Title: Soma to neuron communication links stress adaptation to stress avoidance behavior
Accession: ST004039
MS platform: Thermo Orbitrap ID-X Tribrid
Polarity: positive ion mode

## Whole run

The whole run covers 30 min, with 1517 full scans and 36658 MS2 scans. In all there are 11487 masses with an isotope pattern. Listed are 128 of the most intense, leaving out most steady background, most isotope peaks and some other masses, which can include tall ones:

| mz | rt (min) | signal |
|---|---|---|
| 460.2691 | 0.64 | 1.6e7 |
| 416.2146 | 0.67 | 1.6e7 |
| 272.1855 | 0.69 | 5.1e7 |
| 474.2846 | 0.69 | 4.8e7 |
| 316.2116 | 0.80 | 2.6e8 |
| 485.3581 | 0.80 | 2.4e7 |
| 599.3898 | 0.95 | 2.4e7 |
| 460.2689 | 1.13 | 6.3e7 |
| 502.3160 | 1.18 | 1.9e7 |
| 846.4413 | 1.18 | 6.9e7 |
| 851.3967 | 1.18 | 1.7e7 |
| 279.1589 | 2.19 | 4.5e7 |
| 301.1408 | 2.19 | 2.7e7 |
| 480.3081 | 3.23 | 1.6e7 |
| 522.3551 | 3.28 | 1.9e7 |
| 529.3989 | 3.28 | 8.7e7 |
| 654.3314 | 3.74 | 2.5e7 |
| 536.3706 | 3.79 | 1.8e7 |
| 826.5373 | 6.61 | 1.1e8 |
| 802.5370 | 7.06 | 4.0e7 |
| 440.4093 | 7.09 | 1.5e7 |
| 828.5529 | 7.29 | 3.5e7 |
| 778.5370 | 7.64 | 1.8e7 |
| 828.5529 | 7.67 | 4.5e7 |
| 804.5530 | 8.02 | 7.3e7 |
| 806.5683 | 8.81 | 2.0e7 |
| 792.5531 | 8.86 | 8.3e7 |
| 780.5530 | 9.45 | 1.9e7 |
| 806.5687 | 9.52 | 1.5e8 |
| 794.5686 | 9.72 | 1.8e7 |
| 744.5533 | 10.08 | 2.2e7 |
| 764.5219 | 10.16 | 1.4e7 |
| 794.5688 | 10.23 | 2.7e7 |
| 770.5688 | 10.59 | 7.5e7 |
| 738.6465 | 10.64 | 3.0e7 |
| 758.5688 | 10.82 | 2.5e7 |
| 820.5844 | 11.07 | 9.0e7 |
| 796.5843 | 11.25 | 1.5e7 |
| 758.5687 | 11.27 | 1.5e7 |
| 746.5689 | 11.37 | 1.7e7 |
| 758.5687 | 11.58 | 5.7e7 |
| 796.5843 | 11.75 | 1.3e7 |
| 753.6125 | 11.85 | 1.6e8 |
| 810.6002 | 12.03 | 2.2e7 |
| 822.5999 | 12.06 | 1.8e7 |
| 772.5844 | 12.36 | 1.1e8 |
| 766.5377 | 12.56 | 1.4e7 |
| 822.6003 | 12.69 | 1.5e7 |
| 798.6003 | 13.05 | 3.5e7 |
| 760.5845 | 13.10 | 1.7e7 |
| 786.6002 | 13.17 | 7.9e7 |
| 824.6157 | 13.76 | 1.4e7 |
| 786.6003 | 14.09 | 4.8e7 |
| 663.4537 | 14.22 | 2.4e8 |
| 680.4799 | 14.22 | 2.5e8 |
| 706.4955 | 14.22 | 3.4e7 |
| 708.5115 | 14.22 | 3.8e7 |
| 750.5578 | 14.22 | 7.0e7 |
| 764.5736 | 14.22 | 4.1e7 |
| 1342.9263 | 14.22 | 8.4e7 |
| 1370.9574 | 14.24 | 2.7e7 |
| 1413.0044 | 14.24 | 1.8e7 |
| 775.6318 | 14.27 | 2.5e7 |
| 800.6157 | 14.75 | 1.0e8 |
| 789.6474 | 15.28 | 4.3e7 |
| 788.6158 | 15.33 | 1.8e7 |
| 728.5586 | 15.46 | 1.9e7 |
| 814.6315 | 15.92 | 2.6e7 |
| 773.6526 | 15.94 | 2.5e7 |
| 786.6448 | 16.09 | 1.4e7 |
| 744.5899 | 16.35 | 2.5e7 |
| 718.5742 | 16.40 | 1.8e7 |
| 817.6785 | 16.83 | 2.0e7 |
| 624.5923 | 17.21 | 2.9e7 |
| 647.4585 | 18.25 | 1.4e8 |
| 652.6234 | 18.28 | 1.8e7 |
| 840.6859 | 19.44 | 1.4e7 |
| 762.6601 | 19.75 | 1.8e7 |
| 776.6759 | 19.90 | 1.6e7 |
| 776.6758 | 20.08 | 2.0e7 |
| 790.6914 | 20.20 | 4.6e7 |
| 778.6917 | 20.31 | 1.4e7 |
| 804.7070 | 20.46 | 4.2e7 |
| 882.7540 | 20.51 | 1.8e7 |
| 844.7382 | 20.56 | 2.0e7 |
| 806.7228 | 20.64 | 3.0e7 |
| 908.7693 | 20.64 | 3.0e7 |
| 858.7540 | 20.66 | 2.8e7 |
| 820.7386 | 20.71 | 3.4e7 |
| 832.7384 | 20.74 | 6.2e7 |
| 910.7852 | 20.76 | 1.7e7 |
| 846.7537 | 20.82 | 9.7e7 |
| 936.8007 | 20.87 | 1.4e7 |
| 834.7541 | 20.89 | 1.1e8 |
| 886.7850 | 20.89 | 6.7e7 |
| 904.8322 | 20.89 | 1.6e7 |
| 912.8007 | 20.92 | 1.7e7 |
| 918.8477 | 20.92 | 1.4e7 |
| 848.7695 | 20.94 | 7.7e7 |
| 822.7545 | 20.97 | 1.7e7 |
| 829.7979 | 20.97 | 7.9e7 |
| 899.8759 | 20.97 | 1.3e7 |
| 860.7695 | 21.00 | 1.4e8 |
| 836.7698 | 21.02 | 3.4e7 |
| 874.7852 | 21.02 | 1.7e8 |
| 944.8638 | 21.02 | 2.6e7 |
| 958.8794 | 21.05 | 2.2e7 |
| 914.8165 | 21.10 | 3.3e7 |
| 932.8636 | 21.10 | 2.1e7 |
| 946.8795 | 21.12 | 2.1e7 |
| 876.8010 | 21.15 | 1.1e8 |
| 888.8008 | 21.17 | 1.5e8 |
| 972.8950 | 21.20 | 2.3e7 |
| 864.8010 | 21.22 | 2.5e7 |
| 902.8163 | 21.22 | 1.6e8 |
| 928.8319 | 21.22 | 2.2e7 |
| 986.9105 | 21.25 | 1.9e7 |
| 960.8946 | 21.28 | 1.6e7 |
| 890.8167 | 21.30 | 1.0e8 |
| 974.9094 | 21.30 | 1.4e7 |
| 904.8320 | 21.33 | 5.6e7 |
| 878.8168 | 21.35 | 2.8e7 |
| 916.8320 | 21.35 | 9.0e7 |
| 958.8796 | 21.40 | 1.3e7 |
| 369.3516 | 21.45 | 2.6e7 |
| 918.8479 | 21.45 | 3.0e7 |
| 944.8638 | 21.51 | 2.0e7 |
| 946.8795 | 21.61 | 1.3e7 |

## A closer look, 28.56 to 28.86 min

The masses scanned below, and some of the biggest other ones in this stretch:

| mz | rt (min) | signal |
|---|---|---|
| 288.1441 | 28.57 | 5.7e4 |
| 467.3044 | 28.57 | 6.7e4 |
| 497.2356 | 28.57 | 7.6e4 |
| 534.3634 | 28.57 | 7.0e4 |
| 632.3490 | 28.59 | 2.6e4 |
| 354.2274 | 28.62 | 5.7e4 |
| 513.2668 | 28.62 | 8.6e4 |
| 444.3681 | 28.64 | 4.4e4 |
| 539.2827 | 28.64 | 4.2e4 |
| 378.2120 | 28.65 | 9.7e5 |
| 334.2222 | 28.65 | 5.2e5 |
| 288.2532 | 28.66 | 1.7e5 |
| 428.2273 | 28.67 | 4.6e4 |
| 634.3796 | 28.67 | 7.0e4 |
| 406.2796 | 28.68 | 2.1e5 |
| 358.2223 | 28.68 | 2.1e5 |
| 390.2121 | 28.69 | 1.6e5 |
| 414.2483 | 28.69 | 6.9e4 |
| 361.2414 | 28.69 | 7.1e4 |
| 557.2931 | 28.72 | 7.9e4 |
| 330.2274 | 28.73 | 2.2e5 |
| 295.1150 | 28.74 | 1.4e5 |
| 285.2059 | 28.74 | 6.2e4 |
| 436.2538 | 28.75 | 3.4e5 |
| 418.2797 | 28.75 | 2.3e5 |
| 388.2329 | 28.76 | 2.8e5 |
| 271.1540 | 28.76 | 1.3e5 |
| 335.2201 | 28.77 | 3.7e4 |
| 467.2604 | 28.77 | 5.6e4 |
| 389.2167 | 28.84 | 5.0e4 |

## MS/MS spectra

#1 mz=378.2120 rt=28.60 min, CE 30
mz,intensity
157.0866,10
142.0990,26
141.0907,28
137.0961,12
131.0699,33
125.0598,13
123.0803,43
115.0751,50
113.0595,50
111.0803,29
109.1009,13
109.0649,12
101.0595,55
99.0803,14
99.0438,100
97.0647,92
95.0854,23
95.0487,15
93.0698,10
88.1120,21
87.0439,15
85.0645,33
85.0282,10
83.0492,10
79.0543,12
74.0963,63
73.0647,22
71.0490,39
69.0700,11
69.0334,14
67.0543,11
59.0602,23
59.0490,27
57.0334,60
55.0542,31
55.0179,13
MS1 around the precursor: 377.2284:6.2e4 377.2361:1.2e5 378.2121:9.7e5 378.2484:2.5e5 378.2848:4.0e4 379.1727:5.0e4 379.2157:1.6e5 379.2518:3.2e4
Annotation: The ion is C17H32NO8+.
Peaks: m/z 157.0866 C8H13O3+; m/z 141.0907 C8H13O2+; m/z 137.0961 C9H13O+; m/z 131.0699 C6H11O3+; m/z 125.0598 C7H9O2+; m/z 123.0803 C8H11O+; m/z 115.0751 C6H11O2+; m/z 113.0595 C6H9O2+; m/z 111.0803 C7H11O+; m/z 109.1009 C8H13+; m/z 109.0649 C7H9O+; m/z 101.0595 C5H9O2+; m/z 99.0803 C6H11O+; m/z 99.0438 C5H7O2+; m/z 97.0647 C6H9O+; m/z 95.0854 C7H11+; m/z 95.0487 C6H7O+; m/z 93.0698 C7H9+; m/z 87.0439 C4H7O2+; m/z 85.0645 C5H9O+; m/z 85.0282 C4H5O2+; m/z 83.0492 C5H7O+; m/z 79.0543 C6H7+; m/z 73.0647 C4H9O+; m/z 71.0490 C4H7O+; m/z 69.0700 C5H9+; m/z 69.0334 C4H5O+; m/z 67.0543 C5H7+; m/z 59.0490 C3H7O+; m/z 57.0334 C3H5O+; m/z 55.0542 C4H7+; m/z 55.0179 C3H3O+

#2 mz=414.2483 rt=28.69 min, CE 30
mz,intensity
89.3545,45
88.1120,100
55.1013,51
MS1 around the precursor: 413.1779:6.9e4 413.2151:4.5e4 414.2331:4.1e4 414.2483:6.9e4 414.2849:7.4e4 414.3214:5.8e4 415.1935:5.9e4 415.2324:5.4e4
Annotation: Tentative composition C21H36NO7+. Another ion of the same compound would help confirm this. The spectrum may be mixed.
Peaks: m/z 88.1120 C5H14N+

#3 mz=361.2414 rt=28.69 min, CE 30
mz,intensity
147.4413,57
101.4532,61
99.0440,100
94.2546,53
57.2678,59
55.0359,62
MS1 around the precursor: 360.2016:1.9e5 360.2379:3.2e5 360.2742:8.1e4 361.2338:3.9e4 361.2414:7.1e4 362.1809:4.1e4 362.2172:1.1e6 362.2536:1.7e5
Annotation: Tentative composition C18H34NO6+. The selected precursor is its M+1 isotope peak. The spectrum may be mixed.

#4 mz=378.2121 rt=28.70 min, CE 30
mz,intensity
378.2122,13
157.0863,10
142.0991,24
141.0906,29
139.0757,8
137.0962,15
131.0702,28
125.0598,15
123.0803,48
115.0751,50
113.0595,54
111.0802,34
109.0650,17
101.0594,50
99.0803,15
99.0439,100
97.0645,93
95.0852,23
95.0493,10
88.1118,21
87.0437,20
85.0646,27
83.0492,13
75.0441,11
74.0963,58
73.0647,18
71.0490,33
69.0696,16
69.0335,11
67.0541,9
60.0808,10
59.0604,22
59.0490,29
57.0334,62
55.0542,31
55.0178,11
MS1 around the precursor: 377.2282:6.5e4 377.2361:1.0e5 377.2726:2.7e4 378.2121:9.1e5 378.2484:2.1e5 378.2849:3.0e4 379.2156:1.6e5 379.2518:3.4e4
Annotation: The ion is C17H32NO8+.
Peaks: m/z 378.2122 C17H32NO8+ precursor; m/z 157.0863 C8H13O3+; m/z 141.0906 C8H13O2+; m/z 139.0757 C8H11O2+; m/z 137.0962 C9H13O+; m/z 131.0702 C6H11O3+; m/z 125.0598 C7H9O2+; m/z 123.0803 C8H11O+; m/z 115.0751 C6H11O2+; m/z 113.0595 C6H9O2+; m/z 111.0802 C7H11O+; m/z 109.0650 C7H9O+; m/z 101.0594 C5H9O2+; m/z 99.0803 C6H11O+; m/z 99.0439 C5H7O2+; m/z 97.0645 C6H9O+; m/z 95.0852 C7H11+; m/z 95.0493 C6H7O+; m/z 87.0437 C4H7O2+; m/z 85.0646 C5H9O+; m/z 83.0492 C5H7O+; m/z 75.0441 C3H7O2+; m/z 73.0647 C4H9O+; m/z 71.0490 C4H7O+; m/z 69.0696 C5H9+; m/z 69.0335 C4H5O+; m/z 67.0541 C5H7+; m/z 59.0490 C3H7O+; m/z 57.0334 C3H5O+; m/z 55.0542 C4H7+; m/z 55.0178 C3H3O+

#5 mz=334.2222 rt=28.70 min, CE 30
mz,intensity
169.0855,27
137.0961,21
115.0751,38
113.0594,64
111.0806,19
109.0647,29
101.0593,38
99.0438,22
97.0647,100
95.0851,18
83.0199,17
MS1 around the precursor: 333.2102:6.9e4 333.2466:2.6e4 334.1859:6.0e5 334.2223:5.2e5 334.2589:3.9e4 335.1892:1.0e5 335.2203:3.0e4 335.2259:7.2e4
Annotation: Ion C16H32NO6+, likely [M+NH4]+ of C16H28O6; structure open. The spectrum may be mixed.
Peaks: m/z 169.0855 C9H13O3+; m/z 137.0961 C9H13O+; m/z 115.0751 C6H11O2+; m/z 113.0594 C6H9O2+; m/z 111.0806 C7H11O+; m/z 109.0647 C7H9O+; m/z 101.0593 C5H9O2+; m/z 99.0438 C5H7O2+; m/z 97.0647 C6H9O+; m/z 95.0851 C7H11+

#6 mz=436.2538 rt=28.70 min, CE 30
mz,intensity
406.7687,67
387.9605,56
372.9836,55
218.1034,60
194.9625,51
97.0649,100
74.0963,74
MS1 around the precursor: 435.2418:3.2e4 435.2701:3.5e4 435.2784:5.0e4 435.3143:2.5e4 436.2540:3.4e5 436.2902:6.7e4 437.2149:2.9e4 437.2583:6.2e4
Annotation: Tentative composition C20H38NO9+. Another ion of the same compound would help confirm this.

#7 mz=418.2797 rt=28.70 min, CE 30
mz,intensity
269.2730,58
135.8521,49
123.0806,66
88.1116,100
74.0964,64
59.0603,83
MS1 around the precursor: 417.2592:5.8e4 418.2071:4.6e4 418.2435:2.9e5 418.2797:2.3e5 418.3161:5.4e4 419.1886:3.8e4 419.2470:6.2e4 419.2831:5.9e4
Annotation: Tentative composition C21H40NO7+. A better scan would help confirm this. The spectrum may be mixed.
Peaks: m/z 123.0806 C8H11O+; m/z 88.1116 C5H14N+; m/z 74.0964 C4H12N+

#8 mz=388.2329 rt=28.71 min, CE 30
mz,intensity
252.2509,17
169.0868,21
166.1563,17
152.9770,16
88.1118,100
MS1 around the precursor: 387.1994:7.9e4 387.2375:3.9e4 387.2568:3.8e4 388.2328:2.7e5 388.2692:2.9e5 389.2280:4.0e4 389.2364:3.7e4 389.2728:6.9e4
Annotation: Tentative composition C19H34NO7+. A better scan would help confirm this. The spectrum may be mixed.
Peaks: m/z 88.1118 C5H14N+

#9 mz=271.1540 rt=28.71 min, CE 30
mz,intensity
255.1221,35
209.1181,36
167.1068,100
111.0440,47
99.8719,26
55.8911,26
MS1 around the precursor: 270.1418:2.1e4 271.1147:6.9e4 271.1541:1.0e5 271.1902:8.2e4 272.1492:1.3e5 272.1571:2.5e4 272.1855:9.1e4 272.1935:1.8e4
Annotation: Tentative composition C14H23O5+. Another ion of the same compound would help confirm this. The spectrum may be mixed.
Peaks: m/z 255.1221 C13H19O5+; m/z 167.1068 C10H15O2+; m/z 111.0440 C6H7O2+

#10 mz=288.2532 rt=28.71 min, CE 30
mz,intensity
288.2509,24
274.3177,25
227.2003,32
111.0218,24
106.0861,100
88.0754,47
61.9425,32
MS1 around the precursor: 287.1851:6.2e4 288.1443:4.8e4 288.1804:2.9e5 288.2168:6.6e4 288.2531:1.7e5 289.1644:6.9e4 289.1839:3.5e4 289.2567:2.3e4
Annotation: [M+H]+ of C16H33NO3: Lauryl diethanolamide, CCCCCCCCCCCC(=O)N(CCO)CCO, or an isomer much like it. Class: Fatty Acyls.
Peaks: m/z 288.2509 C16H34NO3+ precursor; m/z 227.2003 C14H27O2+; m/z 106.0861 C4H12NO2+; m/z 88.0754 C4H10NO+
Possible structures for C16H33NO3 [M+H]+ (probability): 0.15 Lauryl diethanolamide, CCCCCCCCCCCC(=O)N(CCO)CCO; 0.85 something else

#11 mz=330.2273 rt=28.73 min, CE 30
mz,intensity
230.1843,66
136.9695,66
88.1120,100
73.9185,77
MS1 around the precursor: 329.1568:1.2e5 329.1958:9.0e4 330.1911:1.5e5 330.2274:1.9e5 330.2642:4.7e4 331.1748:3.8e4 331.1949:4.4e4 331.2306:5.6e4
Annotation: Tentative composition C17H32NO5+. Much of the strong signal is not assigned to this ion. The spectrum may be mixed.

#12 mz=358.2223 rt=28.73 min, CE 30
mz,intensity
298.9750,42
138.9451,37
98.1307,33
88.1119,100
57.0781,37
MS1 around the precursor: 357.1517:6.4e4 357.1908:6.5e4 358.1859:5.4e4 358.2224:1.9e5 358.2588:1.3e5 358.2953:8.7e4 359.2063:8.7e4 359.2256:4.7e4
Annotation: Tentative composition C18H32NO6+. A better scan would help confirm this. Much of the strong signal is not assigned to this ion. The spectrum may be mixed.

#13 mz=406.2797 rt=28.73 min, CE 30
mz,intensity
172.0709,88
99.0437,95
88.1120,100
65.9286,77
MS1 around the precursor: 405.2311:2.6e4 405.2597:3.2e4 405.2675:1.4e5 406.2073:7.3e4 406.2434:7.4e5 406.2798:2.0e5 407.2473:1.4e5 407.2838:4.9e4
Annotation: Tentative composition C20H40NO7+. A better scan would help confirm this. The spectrum may be mixed.
Peaks: m/z 99.0437 C5H7O2+; m/z 88.1120 C5H14N+

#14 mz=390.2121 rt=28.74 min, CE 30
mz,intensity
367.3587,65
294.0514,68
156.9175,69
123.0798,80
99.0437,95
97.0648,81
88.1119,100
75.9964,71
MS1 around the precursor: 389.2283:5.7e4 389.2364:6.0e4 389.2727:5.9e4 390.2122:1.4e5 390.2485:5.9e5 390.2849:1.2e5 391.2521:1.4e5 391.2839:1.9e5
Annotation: Tentative composition C18H32NO8+. A better scan would help confirm this. The spectrum may be mixed.
Peaks: m/z 123.0798 C8H11O+; m/z 99.0437 C5H7O2+; m/z 97.0648 C6H9O+

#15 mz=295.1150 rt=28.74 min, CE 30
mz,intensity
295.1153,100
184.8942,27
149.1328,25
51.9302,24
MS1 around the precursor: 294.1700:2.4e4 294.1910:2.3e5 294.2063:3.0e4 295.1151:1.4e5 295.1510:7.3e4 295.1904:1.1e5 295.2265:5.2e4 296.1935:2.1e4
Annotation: Tentative composition C13H20NaO6+. Another ion of the same compound would help confirm this. The spectrum may be mixed.

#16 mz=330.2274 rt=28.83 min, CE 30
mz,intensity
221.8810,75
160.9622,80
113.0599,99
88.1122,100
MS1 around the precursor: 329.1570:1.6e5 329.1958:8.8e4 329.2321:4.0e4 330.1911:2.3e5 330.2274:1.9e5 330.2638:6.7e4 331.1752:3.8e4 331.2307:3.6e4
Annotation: The ion is C17H32NO5+.
Peaks: m/z 113.0599 C6H9O2+; m/z 88.1122 C5H14N+

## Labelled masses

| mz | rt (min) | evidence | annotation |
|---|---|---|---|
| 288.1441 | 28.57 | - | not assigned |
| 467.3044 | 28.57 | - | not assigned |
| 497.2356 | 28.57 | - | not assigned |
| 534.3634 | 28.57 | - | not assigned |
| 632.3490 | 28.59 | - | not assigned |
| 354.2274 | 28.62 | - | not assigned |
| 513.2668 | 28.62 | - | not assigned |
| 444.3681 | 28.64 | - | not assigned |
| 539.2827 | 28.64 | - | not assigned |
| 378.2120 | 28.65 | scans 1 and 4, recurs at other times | C17H32NO8+ (perhaps background, or a peak's tail) |
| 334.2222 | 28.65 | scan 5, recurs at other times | probably C16H28O6 [M+NH4]+ (the spectrum may be mixed) (perhaps background, or a peak's tail) |
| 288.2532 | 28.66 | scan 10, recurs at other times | Lauryl diethanolamide or an isomer, C16H33NO3 [M+H]+, usually a lab contaminant (perhaps background, or a peak's tail) |
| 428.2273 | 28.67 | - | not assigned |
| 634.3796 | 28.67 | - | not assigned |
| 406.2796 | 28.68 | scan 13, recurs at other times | tentatively C20H40NO7+ (the spectrum may be mixed) (perhaps background, or a peak's tail) |
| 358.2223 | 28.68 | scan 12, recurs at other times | tentatively C18H32NO6+ (the spectrum may be mixed) (perhaps background, or a peak's tail) |
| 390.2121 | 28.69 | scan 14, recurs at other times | tentatively C18H32NO8+ (the spectrum may be mixed) (perhaps background, or a peak's tail) |
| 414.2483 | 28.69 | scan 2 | tentatively C21H36NO7+ (the spectrum may be mixed) |
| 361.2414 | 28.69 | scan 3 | perhaps an isotope peak of C18H34NO6+ |
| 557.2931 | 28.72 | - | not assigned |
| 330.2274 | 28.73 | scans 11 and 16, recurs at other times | tentatively C17H32NO5+ (the spectrum may be mixed) (perhaps background, or a peak's tail) |
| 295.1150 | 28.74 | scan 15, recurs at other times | tentatively C13H20NaO6+ (the spectrum may be mixed) (perhaps background, or a peak's tail) |
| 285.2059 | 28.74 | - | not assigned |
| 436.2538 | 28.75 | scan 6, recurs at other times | tentatively C20H38NO9+ (perhaps background, or a peak's tail) |
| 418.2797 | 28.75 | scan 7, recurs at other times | tentatively C21H40NO7+ (the spectrum may be mixed) (perhaps background, or a peak's tail) |
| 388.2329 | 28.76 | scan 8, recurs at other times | tentatively C19H34NO7+ (the spectrum may be mixed) (perhaps background, or a peak's tail) |
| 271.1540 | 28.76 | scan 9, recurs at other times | tentatively C14H23O5+ (the spectrum may be mixed) (perhaps background, or a peak's tail) |
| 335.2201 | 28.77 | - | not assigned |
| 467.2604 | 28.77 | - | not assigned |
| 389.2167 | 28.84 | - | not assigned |